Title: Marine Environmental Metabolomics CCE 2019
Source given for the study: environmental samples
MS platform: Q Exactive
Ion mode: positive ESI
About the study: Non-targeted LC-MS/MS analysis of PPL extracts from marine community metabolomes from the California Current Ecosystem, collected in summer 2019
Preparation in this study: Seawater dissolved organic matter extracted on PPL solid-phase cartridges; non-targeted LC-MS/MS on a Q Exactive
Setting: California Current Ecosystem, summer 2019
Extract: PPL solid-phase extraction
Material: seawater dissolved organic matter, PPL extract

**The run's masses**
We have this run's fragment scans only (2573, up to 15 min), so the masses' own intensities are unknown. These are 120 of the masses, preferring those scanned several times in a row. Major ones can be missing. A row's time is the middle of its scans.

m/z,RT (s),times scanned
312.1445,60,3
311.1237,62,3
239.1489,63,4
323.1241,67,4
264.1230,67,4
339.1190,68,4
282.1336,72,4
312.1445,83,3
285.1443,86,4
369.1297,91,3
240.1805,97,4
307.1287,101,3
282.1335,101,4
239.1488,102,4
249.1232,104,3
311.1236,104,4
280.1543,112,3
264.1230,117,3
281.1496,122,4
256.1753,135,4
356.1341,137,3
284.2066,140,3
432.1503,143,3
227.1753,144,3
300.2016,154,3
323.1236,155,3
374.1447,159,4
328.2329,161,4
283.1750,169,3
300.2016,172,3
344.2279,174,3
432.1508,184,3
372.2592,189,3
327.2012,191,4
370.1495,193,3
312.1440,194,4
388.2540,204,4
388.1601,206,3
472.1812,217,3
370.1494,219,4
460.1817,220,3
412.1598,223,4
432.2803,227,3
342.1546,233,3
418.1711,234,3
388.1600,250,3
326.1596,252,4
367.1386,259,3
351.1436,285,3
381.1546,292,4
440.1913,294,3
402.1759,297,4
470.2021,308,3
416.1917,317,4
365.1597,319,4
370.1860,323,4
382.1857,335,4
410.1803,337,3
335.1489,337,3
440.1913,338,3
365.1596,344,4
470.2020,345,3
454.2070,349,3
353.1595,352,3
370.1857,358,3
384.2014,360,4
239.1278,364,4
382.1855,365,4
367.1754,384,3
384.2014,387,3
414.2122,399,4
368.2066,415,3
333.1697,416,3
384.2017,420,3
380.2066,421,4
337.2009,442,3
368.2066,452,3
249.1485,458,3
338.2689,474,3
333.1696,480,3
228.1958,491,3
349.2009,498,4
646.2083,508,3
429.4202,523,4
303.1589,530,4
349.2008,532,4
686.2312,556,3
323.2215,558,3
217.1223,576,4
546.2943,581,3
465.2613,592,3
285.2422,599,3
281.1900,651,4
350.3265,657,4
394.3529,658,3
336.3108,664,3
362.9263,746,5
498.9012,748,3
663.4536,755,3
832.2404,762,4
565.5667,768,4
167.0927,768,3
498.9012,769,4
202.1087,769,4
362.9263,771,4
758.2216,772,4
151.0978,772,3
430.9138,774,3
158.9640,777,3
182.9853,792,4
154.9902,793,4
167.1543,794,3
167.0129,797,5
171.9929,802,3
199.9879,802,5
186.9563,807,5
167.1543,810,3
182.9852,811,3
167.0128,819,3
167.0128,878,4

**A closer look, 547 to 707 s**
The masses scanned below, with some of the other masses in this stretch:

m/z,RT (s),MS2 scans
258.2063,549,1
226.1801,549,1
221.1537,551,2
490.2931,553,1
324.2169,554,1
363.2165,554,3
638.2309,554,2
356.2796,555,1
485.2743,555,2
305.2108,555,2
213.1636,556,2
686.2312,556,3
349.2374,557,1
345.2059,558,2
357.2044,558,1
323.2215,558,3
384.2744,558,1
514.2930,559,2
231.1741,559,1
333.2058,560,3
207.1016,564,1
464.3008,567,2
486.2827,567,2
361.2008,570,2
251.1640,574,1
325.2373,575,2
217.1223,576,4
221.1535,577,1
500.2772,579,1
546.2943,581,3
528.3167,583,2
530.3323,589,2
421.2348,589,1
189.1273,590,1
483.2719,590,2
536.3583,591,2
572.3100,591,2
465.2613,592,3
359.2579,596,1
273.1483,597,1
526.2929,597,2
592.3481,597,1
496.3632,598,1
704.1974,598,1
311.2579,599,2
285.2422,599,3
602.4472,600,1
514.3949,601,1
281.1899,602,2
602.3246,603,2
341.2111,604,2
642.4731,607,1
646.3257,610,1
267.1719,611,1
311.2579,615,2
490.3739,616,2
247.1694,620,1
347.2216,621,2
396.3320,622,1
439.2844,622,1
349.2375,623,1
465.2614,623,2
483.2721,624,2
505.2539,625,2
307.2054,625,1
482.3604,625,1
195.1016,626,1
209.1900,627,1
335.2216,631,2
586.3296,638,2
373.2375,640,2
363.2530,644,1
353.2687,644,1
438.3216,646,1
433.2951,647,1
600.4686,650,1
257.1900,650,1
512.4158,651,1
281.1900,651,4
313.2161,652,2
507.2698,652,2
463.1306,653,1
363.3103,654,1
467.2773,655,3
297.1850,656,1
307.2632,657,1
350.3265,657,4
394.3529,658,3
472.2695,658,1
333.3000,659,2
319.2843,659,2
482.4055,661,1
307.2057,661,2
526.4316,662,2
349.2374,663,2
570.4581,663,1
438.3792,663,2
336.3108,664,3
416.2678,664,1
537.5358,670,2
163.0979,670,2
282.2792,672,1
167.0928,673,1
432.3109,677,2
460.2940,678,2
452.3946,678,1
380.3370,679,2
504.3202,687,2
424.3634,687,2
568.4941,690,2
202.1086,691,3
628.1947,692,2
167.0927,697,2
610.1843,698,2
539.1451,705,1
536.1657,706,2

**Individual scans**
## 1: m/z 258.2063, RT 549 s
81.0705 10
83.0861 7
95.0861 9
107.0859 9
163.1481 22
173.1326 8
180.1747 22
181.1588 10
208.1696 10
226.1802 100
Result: Likely formula C14H27NO3 ([M+H]+, ion C14H28NO3+).
Chance of each structure for C14H27NO3 [M+H]+: COC(=O)CCCCCCCCCCCC(N)=O (in silico), p=9%; 14-amino-14-oxotetradecanoic acid, NC(=O)CCCCCCCCCCCCC(=O)O (in silico), p=3%; not listed, p=88%
Annotated peaks: 81.0705: C6H9+ (loss of C8H19NO3); 83.0861: C6H11+ (loss of C8H17NO3); 95.0861: C7H11+ (loss of C7H17NO3); 107.0859: C8H11+; 163.1481: C12H19+; 173.1326: C13H17+; 180.1747: C12H22N+ (loss of C2H6O3); 181.1588: C12H21O+ (loss of C2H7NO2); 208.1696: C13H22NO+; 226.1802: C13H24NO2+ (loss of CH4O)

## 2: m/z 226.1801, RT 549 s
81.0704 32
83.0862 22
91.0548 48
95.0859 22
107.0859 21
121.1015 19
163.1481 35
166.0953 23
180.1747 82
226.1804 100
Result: Ion formula C13H24NO2+; adduct and structure open.
Chance of each structure: 13-amino-13-oxotridecanoic acid, NC(=O)CCCCCCCCCCCC(=O)O as [M+H-H2O]+ (in silico), p=7%; 12-cyanododecanoic acid, N#CCCCCCCCCCCCC(=O)O as [M+H]+, p=4%; not listed, p=89%
Annotated peaks: 81.0704: C6H9+ (loss of C7H15NO2); 83.0862: C6H11+ (loss of C7H13NO2); 91.0548: C7H7+; 95.0859: C7H11+ (loss of C6H13NO2); 107.0859: C8H11+ (loss of C5H13NO2); 121.1015: C9H13+ (loss of C4H11NO2); 163.1481: C12H19+ (loss of CH5NO2); 180.1747: C12H22N+ (loss of CH2O2); 226.1804: precursor

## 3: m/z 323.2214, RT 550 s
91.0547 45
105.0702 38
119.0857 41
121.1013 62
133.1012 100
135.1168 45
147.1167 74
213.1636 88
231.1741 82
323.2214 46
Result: Ion formula C19H31O4+; adduct and structure open.
Annotated peaks: 91.0547: C7H7+; 105.0702: C8H9+; 119.0857: C9H11+; 121.1013: C9H13+; 135.1168: C10H15+ (loss of C9H16O4); 147.1167: C11H15+ (loss of C8H16O4); 213.1636: C16H21+; 231.1741: C16H23O+ (loss of C3H8O3); 323.2214: precursor

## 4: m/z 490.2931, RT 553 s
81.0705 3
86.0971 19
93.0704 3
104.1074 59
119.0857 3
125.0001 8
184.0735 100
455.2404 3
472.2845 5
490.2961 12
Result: Level 3: LPC 16:3 | C24H44NO7P | [M+H]+.
Annotated peaks: 86.0971: C5H12N+; 104.1074: C5H14NO+; 125.0001: C2H6O4P+; 184.0735: C5H15NO4P+; 472.2845: C24H43NO6P+ (loss of H2O); 490.2961: precursor

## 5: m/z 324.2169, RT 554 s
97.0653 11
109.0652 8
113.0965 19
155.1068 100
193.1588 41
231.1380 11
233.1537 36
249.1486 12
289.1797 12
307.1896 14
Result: Ion formula C18H30NO4+; adduct and structure open.
Annotated peaks: 97.0653: C6H9O+; 109.0652: C7H9O+; 113.0965: C7H13O+; 155.1068: C9H15O2+ (loss of C9H15NO2); 193.1588: C13H21O+ (loss of C5H9NO3); 231.1380: C15H19O2+; 233.1537: C15H21O2+ (loss of C3H9NO2); 249.1486: C15H21O3+ (loss of C3H9NO)

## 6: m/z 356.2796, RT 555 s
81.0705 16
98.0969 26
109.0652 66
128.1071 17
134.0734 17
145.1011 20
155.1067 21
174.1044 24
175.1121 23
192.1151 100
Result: Ion formula C20H38NO4+; adduct and structure open.
Annotated peaks: 81.0705: C6H9+; 109.0652: C7H9O+; 134.0734: C9H10O+•; 155.1067: C9H15O2+; 174.1044: C12H14O+•; 175.1121: C12H15O+; 192.1151: C12H16O2+•

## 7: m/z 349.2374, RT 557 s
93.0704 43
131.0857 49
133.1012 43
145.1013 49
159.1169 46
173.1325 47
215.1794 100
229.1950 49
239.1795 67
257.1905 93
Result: Ion formula C21H33O4+; adduct and structure open.
Annotated peaks: 93.0704: C7H9+; 131.0857: C10H11+; 159.1169: C12H15+ (loss of C9H18O4); 173.1325: C13H17+ (loss of C8H16O4); 215.1794: C16H23+ (loss of C5H10O4); 229.1950: C17H25+ (loss of C4H8O4); 239.1795: C18H23+; 257.1905: C18H25O+ (loss of C3H8O3)

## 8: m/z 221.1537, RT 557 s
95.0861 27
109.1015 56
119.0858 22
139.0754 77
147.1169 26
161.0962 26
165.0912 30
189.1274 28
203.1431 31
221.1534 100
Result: Ion formula C14H21O2+; adduct and structure open.
Annotated peaks: 95.0861: C7H11+ (loss of C7H10O2); 109.1015: C8H13+ (loss of C6H8O2); 119.0858: C9H11+ (loss of C5H10O2); 139.0754: C8H11O2+ (loss of C6H10); 147.1169: C11H15+ (loss of C3H6O2); 161.0962: C11H13O+ (loss of C3H8O); 165.0912: C10H13O2+ (loss of C4H8); 189.1274: C13H17O+ (loss of CH4O); 203.1431: C14H19O+ (loss of H2O); 221.1534: precursor

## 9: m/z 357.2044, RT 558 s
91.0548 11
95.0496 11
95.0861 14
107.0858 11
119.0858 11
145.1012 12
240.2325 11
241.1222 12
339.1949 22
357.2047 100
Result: Precursor loses H2O to 339.1949. Fragments with one fitting formula: 119.0858 C9H11+, 107.0858 C8H11+, 95.0861 C7H11+, 95.0496 C6H7O+, 91.0548 C7H7+.

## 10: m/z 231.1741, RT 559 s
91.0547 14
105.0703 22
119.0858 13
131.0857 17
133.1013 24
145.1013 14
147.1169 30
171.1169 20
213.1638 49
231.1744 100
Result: Ion formula C16H23O+; adduct and structure open.
Annotated peaks: 91.0547: C7H7+ (loss of C9H16O); 105.0703: C8H9+ (loss of C8H14O); 119.0858: C9H11+ (loss of C7H12O); 131.0857: C10H11+ (loss of C6H12O); 147.1169: C11H15+ (loss of C5H8O); 171.1169: C13H15+ (loss of C3H8O); 213.1638: C16H21+ (loss of H2O); 231.1744: precursor

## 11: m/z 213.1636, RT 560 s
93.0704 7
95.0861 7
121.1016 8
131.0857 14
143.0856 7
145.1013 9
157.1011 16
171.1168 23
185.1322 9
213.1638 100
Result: Ion formula C16H21+; adduct and structure open.
Annotated peaks: 93.0704: C7H9+ (loss of C9H12); 95.0861: C7H11+ (loss of C9H10); 121.1016: C9H13+ (loss of C7H8); 131.0857: C10H11+ (loss of C6H10); 143.0856: C11H11+ (loss of C5H10); 157.1011: C12H13+ (loss of C4H8); 171.1168: C13H15+ (loss of C3H6); 185.1322: C14H17+ (loss of C2H4); 213.1638: precursor

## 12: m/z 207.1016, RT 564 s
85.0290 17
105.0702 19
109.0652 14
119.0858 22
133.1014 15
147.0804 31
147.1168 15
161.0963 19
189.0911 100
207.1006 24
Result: Likely formula C12H14O3 ([M+H]+, ion C12H15O3+).
Annotated peaks: 85.0290: C4H5O2+ (loss of C8H10O); 105.0702: C8H9+ (loss of C4H6O3); 109.0652: C7H9O+ (loss of C5H6O2); 119.0858: C9H11+ (loss of C3H4O3); 147.0804: C10H11O+ (loss of C2H4O2); 161.0963: C11H13O+ (loss of CH2O2); 189.0911: C12H13O2+ (loss of H2O); 207.1006: precursor

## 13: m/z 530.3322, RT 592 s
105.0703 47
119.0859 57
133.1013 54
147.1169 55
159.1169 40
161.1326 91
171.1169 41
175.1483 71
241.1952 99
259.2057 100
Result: Likely formula C27H44O9 ([M+NH4]+, ion C27H48NO9+).
Annotated peaks: 105.0703: C8H9+; 119.0859: C9H11+; 147.1169: C11H15+; 159.1169: C12H15+; 161.1326: C12H17+; 171.1169: C13H15+; 175.1483: C13H19+; 241.1952: C18H25+; 259.2057: C18H27O+

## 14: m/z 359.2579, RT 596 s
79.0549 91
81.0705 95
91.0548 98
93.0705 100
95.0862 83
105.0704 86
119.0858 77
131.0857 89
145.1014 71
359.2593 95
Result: Ion formula C23H35O3+; adduct and structure open.
Annotated peaks: 79.0549: C6H7+; 81.0705: C6H9+; 91.0548: C7H7+; 93.0705: C7H9+; 95.0862: C7H11+; 105.0704: C8H9+; 119.0858: C9H11+; 131.0857: C10H11+; 359.2593: precursor

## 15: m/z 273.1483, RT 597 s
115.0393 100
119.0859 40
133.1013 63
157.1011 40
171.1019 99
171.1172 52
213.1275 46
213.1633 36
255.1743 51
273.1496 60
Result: Ion formula C17H21O3+; adduct and structure open.
Annotated peaks: 115.0393: C5H7O3+ (loss of C12H14); 119.0859: C9H11+ (loss of C8H10O3); 157.1011: C12H13+ (loss of C5H8O3); 171.1019: C9H15O3+ (loss of C8H6); 171.1172: C13H15+ (loss of C4H6O3); 213.1275: C15H17O+ (loss of C2H4O2); 273.1496: precursor

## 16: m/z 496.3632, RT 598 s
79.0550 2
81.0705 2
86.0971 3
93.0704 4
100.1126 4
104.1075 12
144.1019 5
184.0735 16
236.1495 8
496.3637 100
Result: Fragments are those of a lyso-DGTS or lyso-DGTA betaine lipid. Mass fits LDGTS 18:3, C28H49NO6, as [M+H]+.
Annotated peaks: 79.0550: C6H7+; 81.0705: C6H9+; 93.0704: C7H9+; 100.1126: C6H14N+; 144.1019: C7H14NO2+; 236.1495: C10H22NO5+; 496.3637: precursor

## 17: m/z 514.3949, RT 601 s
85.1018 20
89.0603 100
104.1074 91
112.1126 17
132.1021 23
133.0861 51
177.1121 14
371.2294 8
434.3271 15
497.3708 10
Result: Ion formula C25H56NO9+; adduct and structure open. Likely class: Organooxygen compounds.
Annotated peaks: 85.1018: C6H13+; 89.0603: C4H9O2+; 177.1121: C8H17O4+; 371.2294: C16H35O9+ (loss of C9H21N); 497.3708: C25H53O9+ (loss of NH3)

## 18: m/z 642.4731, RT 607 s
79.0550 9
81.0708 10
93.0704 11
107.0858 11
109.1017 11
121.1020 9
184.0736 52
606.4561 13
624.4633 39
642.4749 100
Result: Formula only (level 4): ion C39H64NO6+; adduct uncertain.
Annotated peaks: 79.0550: C6H7+; 81.0708: C6H9+; 93.0704: C7H9+; 107.0858: C8H11+; 109.1017: C8H13+; 121.1020: C9H13+; 624.4633: C39H62NO5+ (loss of H2O); 642.4749: precursor

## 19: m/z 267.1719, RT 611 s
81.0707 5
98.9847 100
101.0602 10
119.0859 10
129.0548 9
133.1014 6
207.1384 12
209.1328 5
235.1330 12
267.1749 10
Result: Likely formula C12H27O4P ([M+H]+, ion C12H28O4P+).
Annotated peaks: 81.0707: C6H9+; 98.9847: H4O4P+ (loss of C12H24); 119.0859: C9H11+; 267.1749: precursor

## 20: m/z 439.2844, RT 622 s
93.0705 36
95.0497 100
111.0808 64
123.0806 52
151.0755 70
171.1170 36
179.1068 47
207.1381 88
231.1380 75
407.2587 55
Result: Tentative composition C28H39O4+.
Annotated peaks: 93.0705: C7H9+; 95.0497: C6H7O+; 111.0808: C7H11O+; 123.0806: C8H11O+; 151.0755: C9H11O2+; 171.1170: C13H15+; 179.1068: C11H15O2+; 207.1381: C13H19O2+; 231.1380: C15H19O2+; 407.2587: C27H35O3+ (loss of CH4O)

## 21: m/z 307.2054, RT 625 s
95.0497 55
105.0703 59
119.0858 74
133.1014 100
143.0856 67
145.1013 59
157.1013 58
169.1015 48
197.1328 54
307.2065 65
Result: Tentative composition C22H27O+.
Annotated peaks: 95.0497: C6H7O+; 105.0703: C8H9+; 119.0858: C9H11+ (loss of C13H16O); 143.0856: C11H11+ (loss of C11H16O); 157.1013: C12H13+ (loss of C10H14O); 169.1015: C13H13+ (loss of C9H14O); 197.1328: C15H17+ (loss of C7H10O); 307.2065: precursor

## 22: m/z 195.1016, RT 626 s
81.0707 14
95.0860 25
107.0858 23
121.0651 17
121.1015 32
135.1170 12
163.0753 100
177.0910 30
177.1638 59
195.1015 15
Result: Likely formula C11H14O3 ([M+H]+, ion C11H15O3+).
Annotated peaks: 81.0707: C6H9+ (loss of C5H6O3); 95.0860: C7H11+ (loss of C4H4O3); 107.0858: C8H11+ (loss of C3H4O3); 121.0651: C8H9O+ (loss of C3H6O2); 121.1015: C9H13+ (loss of C2H2O3); 163.0753: C10H11O2+ (loss of CH4O); 177.0910: C11H13O2+ (loss of H2O); 195.1015: precursor

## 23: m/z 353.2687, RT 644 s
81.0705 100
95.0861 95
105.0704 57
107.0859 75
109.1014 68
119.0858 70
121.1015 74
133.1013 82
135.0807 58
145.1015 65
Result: Likely formula C21H36O4 ([M+H]+, ion C21H37O4+).
Annotated peaks: 81.0705: C6H9+; 95.0861: C7H11+; 105.0704: C8H9+; 107.0859: C8H11+; 109.1014: C8H13+; 119.0858: C9H11+; 121.1015: C9H13+; 135.0807: C9H11O+

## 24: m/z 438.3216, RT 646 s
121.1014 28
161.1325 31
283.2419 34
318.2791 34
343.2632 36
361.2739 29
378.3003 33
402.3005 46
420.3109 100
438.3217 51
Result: Ion formula C25H44NO5+; adduct and structure open.
Annotated peaks: 121.1014: C9H13+; 161.1325: C12H17+; 343.2632: C23H35O2+; 361.2739: C23H37O3+ (loss of C2H7NO2); 402.3005: C25H40NO3+ (loss of 2 H2O); 420.3109: C25H42NO4+ (loss of H2O); 438.3217: precursor

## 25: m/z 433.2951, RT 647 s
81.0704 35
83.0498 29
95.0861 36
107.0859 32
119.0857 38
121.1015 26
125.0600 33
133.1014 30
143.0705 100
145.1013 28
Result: Ion formula C26H41O5+; adduct and structure open.
Annotated peaks: 81.0704: C6H9+; 83.0498: C5H7O+; 95.0861: C7H11+; 107.0859: C8H11+; 119.0857: C9H11+; 121.1015: C9H13+; 125.0600: C7H9O2+; 143.0705: C7H11O3+

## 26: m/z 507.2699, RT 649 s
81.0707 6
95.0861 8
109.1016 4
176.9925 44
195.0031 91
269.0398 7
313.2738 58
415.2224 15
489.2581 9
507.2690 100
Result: Lipid LPG 16:0 (C22H45O9P, [M+Na]+); chains and positions are not fixed.
Annotated peaks: 81.0707: C6H9+; 95.0861: C7H11+; 109.1016: C8H13+; 176.9925: C3H7NaO5P+; 195.0031: C3H9NaO6P+; 313.2738: C19H37O3+ (loss of C3H8NaO6P); 415.2224: C19H37NaO6P+ (loss of C3H8O3); 507.2690: precursor

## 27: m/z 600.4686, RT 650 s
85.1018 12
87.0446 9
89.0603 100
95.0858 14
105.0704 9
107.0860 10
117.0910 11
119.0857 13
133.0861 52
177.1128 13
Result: [M+NH4]+ of C30H62O10: Polidocanol, CCCCCCCCCCCCOCCOCCOCCOCCOCCOCCOCCOCCOCCO, or an isomer much like it.
Annotated peaks: 85.1018: C6H13+; 87.0446: C4H7O2+; 89.0603: C4H9O2+; 95.0858: C7H11+; 105.0704: C8H9+; 107.0860: C8H11+; 117.0910: C6H13O2+; 119.0857: C9H11+; 177.1128: C8H17O4+

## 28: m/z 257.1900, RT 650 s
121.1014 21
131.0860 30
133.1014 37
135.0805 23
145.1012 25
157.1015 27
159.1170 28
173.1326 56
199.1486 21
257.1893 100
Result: Ion formula C18H25O+; adduct and structure open.
Annotated peaks: 121.1014: C9H13+ (loss of C9H12O); 131.0860: C10H11+ (loss of C8H14O); 135.0805: C9H11O+ (loss of C9H14); 157.1015: C12H13+ (loss of C6H12O); 159.1170: C12H15+ (loss of C6H10O); 173.1326: C13H17+ (loss of C5H8O); 199.1486: C15H19+ (loss of C3H6O); 257.1893: precursor

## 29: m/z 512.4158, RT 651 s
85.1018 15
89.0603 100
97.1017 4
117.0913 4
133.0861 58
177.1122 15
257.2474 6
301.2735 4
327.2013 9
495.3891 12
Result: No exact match. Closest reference: Polidocanol, CCCCCCCCCCCCOCCOCCOCCOCCOCCOCCOCCOCCOCCO ([M+NH4]+ 600.4681), shifted by -88.0524 (-C4H8O2). Ion C26H58NO8+, neutral C26H54O8. The formula is firmer than the structure.
Annotated peaks: 85.1018: C6H13+; 89.0603: C4H9O2+; 97.1017: C7H13+; 117.0913: C6H13O2+; 177.1122: C8H17O4+; 257.2474: C16H33O2+

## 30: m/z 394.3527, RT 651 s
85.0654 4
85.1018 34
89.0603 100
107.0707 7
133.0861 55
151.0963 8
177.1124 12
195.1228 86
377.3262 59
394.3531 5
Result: Likely formula C21H44O5 ([M+NH4]+, ion C21H48NO5+). Likely class: Organooxygen compounds.
Chance of each structure for C21H44O5 [M+NH4]+: 2-[2-[2-(2-tridecoxyethoxy)ethoxy]ethoxy]ethanol, CCCCCCCCCCCCCOCCOCCOCCOCCO, p=13%; 2-[2-[2-(2-tridecan-7-yloxyethoxy)ethoxy]ethoxy]ethanol, CCCCCCC(CCCCCC)OCCOCCOCCOCCO, p=6%; CCCCCCCCCCCC(C)OCCOCCOCCOCCO (in silico), p=4%; not listed, p=77%
Annotated peaks: 85.1018: C6H13+; 107.0707: C4H11O3+; 151.0963: C6H15O4+; 195.1228: C8H19O5+ (loss of C13H29N); 394.3531: precursor

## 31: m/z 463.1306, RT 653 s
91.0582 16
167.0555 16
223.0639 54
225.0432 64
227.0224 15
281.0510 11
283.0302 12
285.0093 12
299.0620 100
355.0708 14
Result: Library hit: CC1CN(c2ccc(OC(F)(F)F)cc2)CC(C)N1S(=O)(=O)c1cccc2c1CC(C(=O)O)C2; C23H25F3N2O5S; [M+H-2H2O]+. Regioisomers cannot be ruled out by MS2.
Annotated peaks: 91.0582: C4H11S+; 281.0510: C16H11NO2S+•; 283.0302: C15H9NO3S+•; 299.0620: C16H13NO3S+•; 355.0708: C19H10F3N2O2+

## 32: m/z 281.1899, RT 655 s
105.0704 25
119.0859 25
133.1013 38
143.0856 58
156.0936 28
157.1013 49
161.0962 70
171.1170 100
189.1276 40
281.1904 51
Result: Ion formula C20H25O+; adduct and structure open.
Annotated peaks: 105.0704: C8H9+ (loss of C12H16O); 119.0859: C9H11+ (loss of C11H14O); 143.0856: C11H11+ (loss of C9H14O); 156.0936: C12H12+•; 157.1013: C12H13+ (loss of C8H12O); 161.0962: C11H13O+ (loss of C9H12); 171.1170: C13H15+ (loss of C7H10O); 189.1276: C13H17O+ (loss of C7H8); 281.1904: precursor

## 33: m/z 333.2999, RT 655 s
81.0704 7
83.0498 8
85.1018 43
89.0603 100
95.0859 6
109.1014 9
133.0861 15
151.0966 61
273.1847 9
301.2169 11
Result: Likely formula C19H40O4 ([M+H]+, ion C19H41O4+).
Chance of each structure for C19H40O4 [M+H]+: 2-[2-(2-tridecoxyethoxy)ethoxy]ethanol, CCCCCCCCCCCCCOCCOCCOCCO, p=51%; not listed, p=49%
Annotated peaks: 81.0704: C6H9+; 83.0498: C5H7O+; 85.1018: C6H13+; 95.0859: C7H11+; 109.1014: C8H13+; 151.0966: C6H15O4+ (loss of C13H26)

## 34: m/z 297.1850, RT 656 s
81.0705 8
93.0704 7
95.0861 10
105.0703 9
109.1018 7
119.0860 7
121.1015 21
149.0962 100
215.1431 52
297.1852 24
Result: Ion formula C20H25O2+; adduct and structure open.
Annotated peaks: 81.0705: C6H9+; 93.0704: C7H9+; 95.0861: C7H11+; 105.0703: C8H9+ (loss of C12H16O2); 109.1018: C8H13+ (loss of C12H12O2); 119.0860: C9H11+ (loss of C11H14O2); 121.1015: C9H13+ (loss of C11H12O2); 149.0962: C10H13O+ (loss of C10H12O); 215.1431: C15H19O+ (loss of C5H6O); 297.1852: precursor

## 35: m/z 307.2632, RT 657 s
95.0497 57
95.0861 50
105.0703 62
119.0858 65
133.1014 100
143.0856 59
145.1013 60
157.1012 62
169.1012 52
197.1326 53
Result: Likely formula C20H34O2 ([M+H]+, ion C20H35O2+).
Annotated peaks: 95.0497: C6H7O+; 95.0861: C7H11+; 105.0703: C8H9+; 119.0858: C9H11+ (loss of C11H24O2); 143.0856: C11H11+; 157.1012: C12H13+

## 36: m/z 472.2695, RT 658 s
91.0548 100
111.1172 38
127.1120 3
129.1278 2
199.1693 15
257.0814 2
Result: Ion formula C27H38NO6+; adduct and structure open.
Annotated peaks: 91.0548: C7H7+; 111.1172: C8H15+; 199.1693: C12H23O2+

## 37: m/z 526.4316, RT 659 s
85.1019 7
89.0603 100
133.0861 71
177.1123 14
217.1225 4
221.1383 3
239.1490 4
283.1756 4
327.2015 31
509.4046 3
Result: Likely formula C27H56O8 ([M+NH4]+, ion C27H60NO8+).
Chance of each structure for C27H56O8 [M+NH4]+: CCCCCCCCCCCCCOCCOCCOCCOCCOCCOCCOCCO, p=19%; CCCCCCCCCCCC(C)OCCOCCOCCOCCOCCOCCOCCO (in silico), p=10%; not listed, p=71%
Annotated peaks: 85.1019: C6H13+; 239.1490: C10H23O6+; 327.2015: C14H31O8+ (loss of C13H29N)

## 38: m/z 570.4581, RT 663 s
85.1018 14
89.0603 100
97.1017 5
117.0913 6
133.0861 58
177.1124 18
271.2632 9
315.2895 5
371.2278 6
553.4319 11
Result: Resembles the [M+NH4]+ spectrum of Polidocanol (CCCCCCCCCCCCOCCOCCOCCOCCOCCOCCOCCOCCOCCO, m/z 600.4681); the precursor differs by -CH2O. Likely C29H60O9, observed as [M+NH4]+. The link is tentative.
Annotated peaks: 85.1018: C6H13+; 89.0603: C4H9O2+; 97.1017: C7H13+; 117.0913: C6H13O2+; 177.1124: C8H17O4+; 271.2632: C17H35O2+; 371.2278: C16H35O9+ (loss of C13H29N); 553.4319: C29H61O9+ (loss of NH3)

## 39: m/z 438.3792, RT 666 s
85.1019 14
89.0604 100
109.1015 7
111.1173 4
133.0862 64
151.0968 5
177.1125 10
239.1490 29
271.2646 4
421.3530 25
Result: Likely formula C23H48O6 ([M+NH4]+, ion C23H52NO6+). Likely class: Organooxygen compounds.
Annotated peaks: 85.1019: C6H13+; 109.1015: C8H13+; 151.0968: C6H15O4+; 239.1490: C10H23O6+ (loss of C13H29N); 421.3530: C23H49O6+ (loss of NH3)

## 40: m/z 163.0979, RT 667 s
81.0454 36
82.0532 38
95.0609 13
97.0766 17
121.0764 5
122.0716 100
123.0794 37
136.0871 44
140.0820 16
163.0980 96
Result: Ion formula C8H11N4+; adduct and structure open.
Annotated peaks: 81.0454: C4H5N2+ (loss of C4H6N2); 95.0609: C5H7N2+ (loss of C3H4N2); 97.0766: C5H9N2+ (loss of C3H2N2); 121.0764: C7H9N2+ (loss of CH2N2); 122.0716: C6H8N3+ (loss of C2H3N); 123.0794: C6H9N3+•; 136.0871: C7H10N3+ (loss of HCN); 163.0980: precursor

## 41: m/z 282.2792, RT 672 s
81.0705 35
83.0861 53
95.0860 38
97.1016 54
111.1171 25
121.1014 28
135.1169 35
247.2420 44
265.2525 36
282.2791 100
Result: Ion formula C18H36NO+; adduct and structure open. Possibly formed in the source.
Annotated peaks: 81.0705: C6H9+; 83.0861: C6H11+ (loss of C12H25NO); 95.0860: C7H11+ (loss of C11H25NO); 97.1016: C7H13+ (loss of C11H23NO); 111.1171: C8H15+ (loss of C10H21NO); 121.1014: C9H13+; 135.1169: C10H15+; 247.2420: C18H31+ (loss of H2O + NH3); 265.2525: C18H33O+ (loss of NH3); 282.2791: precursor

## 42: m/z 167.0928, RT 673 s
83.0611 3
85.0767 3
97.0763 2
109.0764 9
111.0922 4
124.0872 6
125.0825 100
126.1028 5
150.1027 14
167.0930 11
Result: Likely formula C7H10N4O ([M+H]+, ion C7H11N4O+). Likely class: Organonitrogen compounds.
Chance of each structure for C7H10N4O [M+H]+: CC(=O)Nc1nc(C)nc(C)n1 (in silico), p=6%; CC(=O)Nc1nnc(C)c(C)n1 (in silico), p=5%; N-[6-(methylamino)pyrimidin-4-yl]acetamide, CNc1cc(NC(C)=O)ncn1, p=4%; not listed, p=85%
Annotated peaks: 109.0764: C6H9N2+ (loss of CH2N2O); 124.0872: C6H10N3+ (loss of HNCO); 125.0825: C5H9N4+ (loss of C2H2O); 167.0930: precursor

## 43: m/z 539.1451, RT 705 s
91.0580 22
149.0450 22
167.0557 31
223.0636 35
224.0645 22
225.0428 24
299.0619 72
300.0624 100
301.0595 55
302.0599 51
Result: Fragments with one fitting formula: 149.0450 C5H9O5+.

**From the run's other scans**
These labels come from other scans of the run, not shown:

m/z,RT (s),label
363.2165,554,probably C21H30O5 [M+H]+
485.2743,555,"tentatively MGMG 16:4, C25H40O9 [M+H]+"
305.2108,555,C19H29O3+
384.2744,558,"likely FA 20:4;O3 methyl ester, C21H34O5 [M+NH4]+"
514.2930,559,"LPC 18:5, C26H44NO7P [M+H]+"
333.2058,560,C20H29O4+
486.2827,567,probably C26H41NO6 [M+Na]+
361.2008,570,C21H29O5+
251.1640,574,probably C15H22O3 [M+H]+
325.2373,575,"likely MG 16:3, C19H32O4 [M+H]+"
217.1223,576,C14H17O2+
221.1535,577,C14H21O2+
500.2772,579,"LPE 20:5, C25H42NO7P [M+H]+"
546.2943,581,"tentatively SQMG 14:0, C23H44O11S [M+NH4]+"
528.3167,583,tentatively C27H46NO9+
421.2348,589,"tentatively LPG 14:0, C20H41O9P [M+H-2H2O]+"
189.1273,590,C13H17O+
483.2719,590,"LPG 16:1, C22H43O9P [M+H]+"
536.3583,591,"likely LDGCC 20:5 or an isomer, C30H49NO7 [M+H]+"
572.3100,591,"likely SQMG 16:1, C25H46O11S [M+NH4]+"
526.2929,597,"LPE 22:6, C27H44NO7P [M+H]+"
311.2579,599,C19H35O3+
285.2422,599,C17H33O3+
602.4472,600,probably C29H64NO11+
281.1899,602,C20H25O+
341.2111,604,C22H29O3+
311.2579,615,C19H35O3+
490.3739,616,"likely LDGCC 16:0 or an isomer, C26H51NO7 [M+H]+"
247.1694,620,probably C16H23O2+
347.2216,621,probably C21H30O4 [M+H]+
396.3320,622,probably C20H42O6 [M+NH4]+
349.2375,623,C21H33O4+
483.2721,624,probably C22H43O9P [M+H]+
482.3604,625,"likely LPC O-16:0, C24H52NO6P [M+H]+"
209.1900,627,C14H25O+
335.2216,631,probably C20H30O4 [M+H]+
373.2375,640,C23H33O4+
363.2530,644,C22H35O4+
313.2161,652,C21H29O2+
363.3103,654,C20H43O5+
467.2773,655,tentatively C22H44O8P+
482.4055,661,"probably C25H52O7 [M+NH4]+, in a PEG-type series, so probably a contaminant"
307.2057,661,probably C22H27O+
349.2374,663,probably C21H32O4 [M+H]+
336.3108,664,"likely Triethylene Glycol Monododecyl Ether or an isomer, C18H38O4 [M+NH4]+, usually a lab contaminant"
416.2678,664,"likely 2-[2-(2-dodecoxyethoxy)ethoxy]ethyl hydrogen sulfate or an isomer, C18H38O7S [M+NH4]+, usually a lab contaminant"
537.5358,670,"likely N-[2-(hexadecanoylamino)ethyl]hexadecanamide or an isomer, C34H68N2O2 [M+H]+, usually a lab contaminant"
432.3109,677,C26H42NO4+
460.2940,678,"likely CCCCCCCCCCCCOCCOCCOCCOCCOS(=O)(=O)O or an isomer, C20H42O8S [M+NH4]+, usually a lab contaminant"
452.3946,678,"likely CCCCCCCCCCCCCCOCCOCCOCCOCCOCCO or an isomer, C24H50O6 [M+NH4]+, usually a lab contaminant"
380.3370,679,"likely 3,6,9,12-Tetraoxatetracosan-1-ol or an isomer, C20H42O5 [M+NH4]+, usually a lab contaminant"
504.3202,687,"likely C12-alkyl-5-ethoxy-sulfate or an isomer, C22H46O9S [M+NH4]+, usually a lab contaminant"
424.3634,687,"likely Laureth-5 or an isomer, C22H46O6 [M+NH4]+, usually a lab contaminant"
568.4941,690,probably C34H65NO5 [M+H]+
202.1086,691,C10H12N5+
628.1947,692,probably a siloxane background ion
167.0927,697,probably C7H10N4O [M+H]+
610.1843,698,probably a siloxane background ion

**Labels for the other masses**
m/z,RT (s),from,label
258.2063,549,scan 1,probably C14H27NO3 [M+H]+
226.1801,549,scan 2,C13H24NO2+
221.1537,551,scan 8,C14H21O2+
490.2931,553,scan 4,"LPC 16:3, C24H44NO7P [M+H]+"
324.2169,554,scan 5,C18H30NO4+
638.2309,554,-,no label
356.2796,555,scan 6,C20H38NO4+
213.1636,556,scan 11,C16H21+
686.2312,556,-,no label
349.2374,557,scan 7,C21H33O4+
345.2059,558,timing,probably [M+H-H2O]+ of the molecule that gives 363.2165 (C21H30O5)
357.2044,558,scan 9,no label
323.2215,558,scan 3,C19H31O4+
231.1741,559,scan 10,C16H23O+
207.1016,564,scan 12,probably C12H14O3 [M+H]+
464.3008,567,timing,probably [M+H]+ of the molecule that gives 486.2827 (C26H41NO6)
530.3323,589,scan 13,probably C27H44O9 [M+NH4]+
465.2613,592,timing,probably [M+H-H2O]+ of the molecule that gives 483.2719 (LPG 16:1)
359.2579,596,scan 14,C23H35O3+
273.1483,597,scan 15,C17H21O3+
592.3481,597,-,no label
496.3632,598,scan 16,"LDGTS 18:3, C28H49NO6 [M+H]+"
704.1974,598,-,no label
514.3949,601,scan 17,C25H56NO9+
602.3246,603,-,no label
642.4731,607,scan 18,C39H64NO6+
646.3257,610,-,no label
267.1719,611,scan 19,probably C12H27O4P [M+H]+
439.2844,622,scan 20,tentatively C28H39O4+
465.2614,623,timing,probably [M+H-H2O]+ of the molecule that gives 483.2721 (C22H43O9P)
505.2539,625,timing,probably [M+Na]+ of the molecule that gives 483.2721 (C22H43O9P)
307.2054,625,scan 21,tentatively C22H27O+
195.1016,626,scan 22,probably C11H14O3 [M+H]+
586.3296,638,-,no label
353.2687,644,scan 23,probably C21H36O4 [M+H]+
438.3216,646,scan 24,C25H44NO5+
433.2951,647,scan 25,C26H41O5+
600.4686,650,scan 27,"Polidocanol or an isomer, C30H62O10 [M+NH4]+, usually a lab contaminant"
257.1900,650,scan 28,C18H25O+
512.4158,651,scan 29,"probably C26H54O8 [M+NH4]+, in a PEG-type series, so probably a contaminant"
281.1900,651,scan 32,C20H25O+
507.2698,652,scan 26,"LPG 16:0, C22H45O9P [M+Na]+"
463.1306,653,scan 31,"putatively CC1CN(c2ccc(OC(F)(F)F)cc2)CC(C)N1S(=O)(=O)c1cccc2c1CC(C(=O)O)C2, C23H25F3N2O5S [M+H-2H2O]+"
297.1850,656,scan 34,C20H25O2+
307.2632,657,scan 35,probably C20H34O2 [M+H]+
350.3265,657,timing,probably [M+NH4]+ of the molecule that gives 333.3000 (C19H40O4)
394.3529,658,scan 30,"probably C21H44O5 [M+NH4]+, in a PEG-type series, so probably a contaminant"
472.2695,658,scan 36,C27H38NO6+
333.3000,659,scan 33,probably C19H40O4 [M+H]+
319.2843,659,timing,"probably [M+H]+ of the molecule that gives 336.3108 (likely Triethylene Glycol Monododecyl Ether or an isomer), usually a lab contaminant"
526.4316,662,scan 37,"probably C27H56O8 [M+NH4]+, in a PEG-type series, so probably a contaminant"
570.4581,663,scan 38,"probably C29H60O9 [M+NH4]+, in a PEG-type series, so probably a contaminant"
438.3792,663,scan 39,"probably C23H48O6 [M+NH4]+, in a PEG-type series, so probably a contaminant"
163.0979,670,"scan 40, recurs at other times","C8H11N4+ (perhaps background, or a peak's tail)"
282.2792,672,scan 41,C18H36NO+
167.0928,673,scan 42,probably C7H10N4O [M+H]+
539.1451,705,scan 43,no label
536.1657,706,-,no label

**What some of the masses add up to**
- At 554 s, 2 masses probably come from one molecule, C21H30O5: 363.2165 [M+H]+ and 345.2059 [M+H-H2O]+.
- At 567 s, 2 masses probably come from one molecule, C26H41NO6: 486.2827 [M+Na]+ and 464.3008 [M+H]+.
- At 590 s, 2 masses probably come from one molecule, LPG 16:1 (C22H43O9P): 483.2719 [M+H]+ and 465.2613 [M+H-H2O]+.
- At 624 s, 3 masses probably come from one molecule, C22H43O9P: 483.2721 [M+H]+, 505.2539 [M+Na]+ and 465.2614 [M+H-H2O]+.
- At 659 s, 2 masses probably come from one molecule, C19H40O4: 333.3000 [M+H]+ and 350.3265 [M+NH4]+.
- At 664 s, 2 masses probably come from one molecule, likely Triethylene Glycol Monododecyl Ether or an isomer (C18H38O4), usually a lab contaminant: 336.3108 [M+NH4]+ and 319.2843 [M+H]+.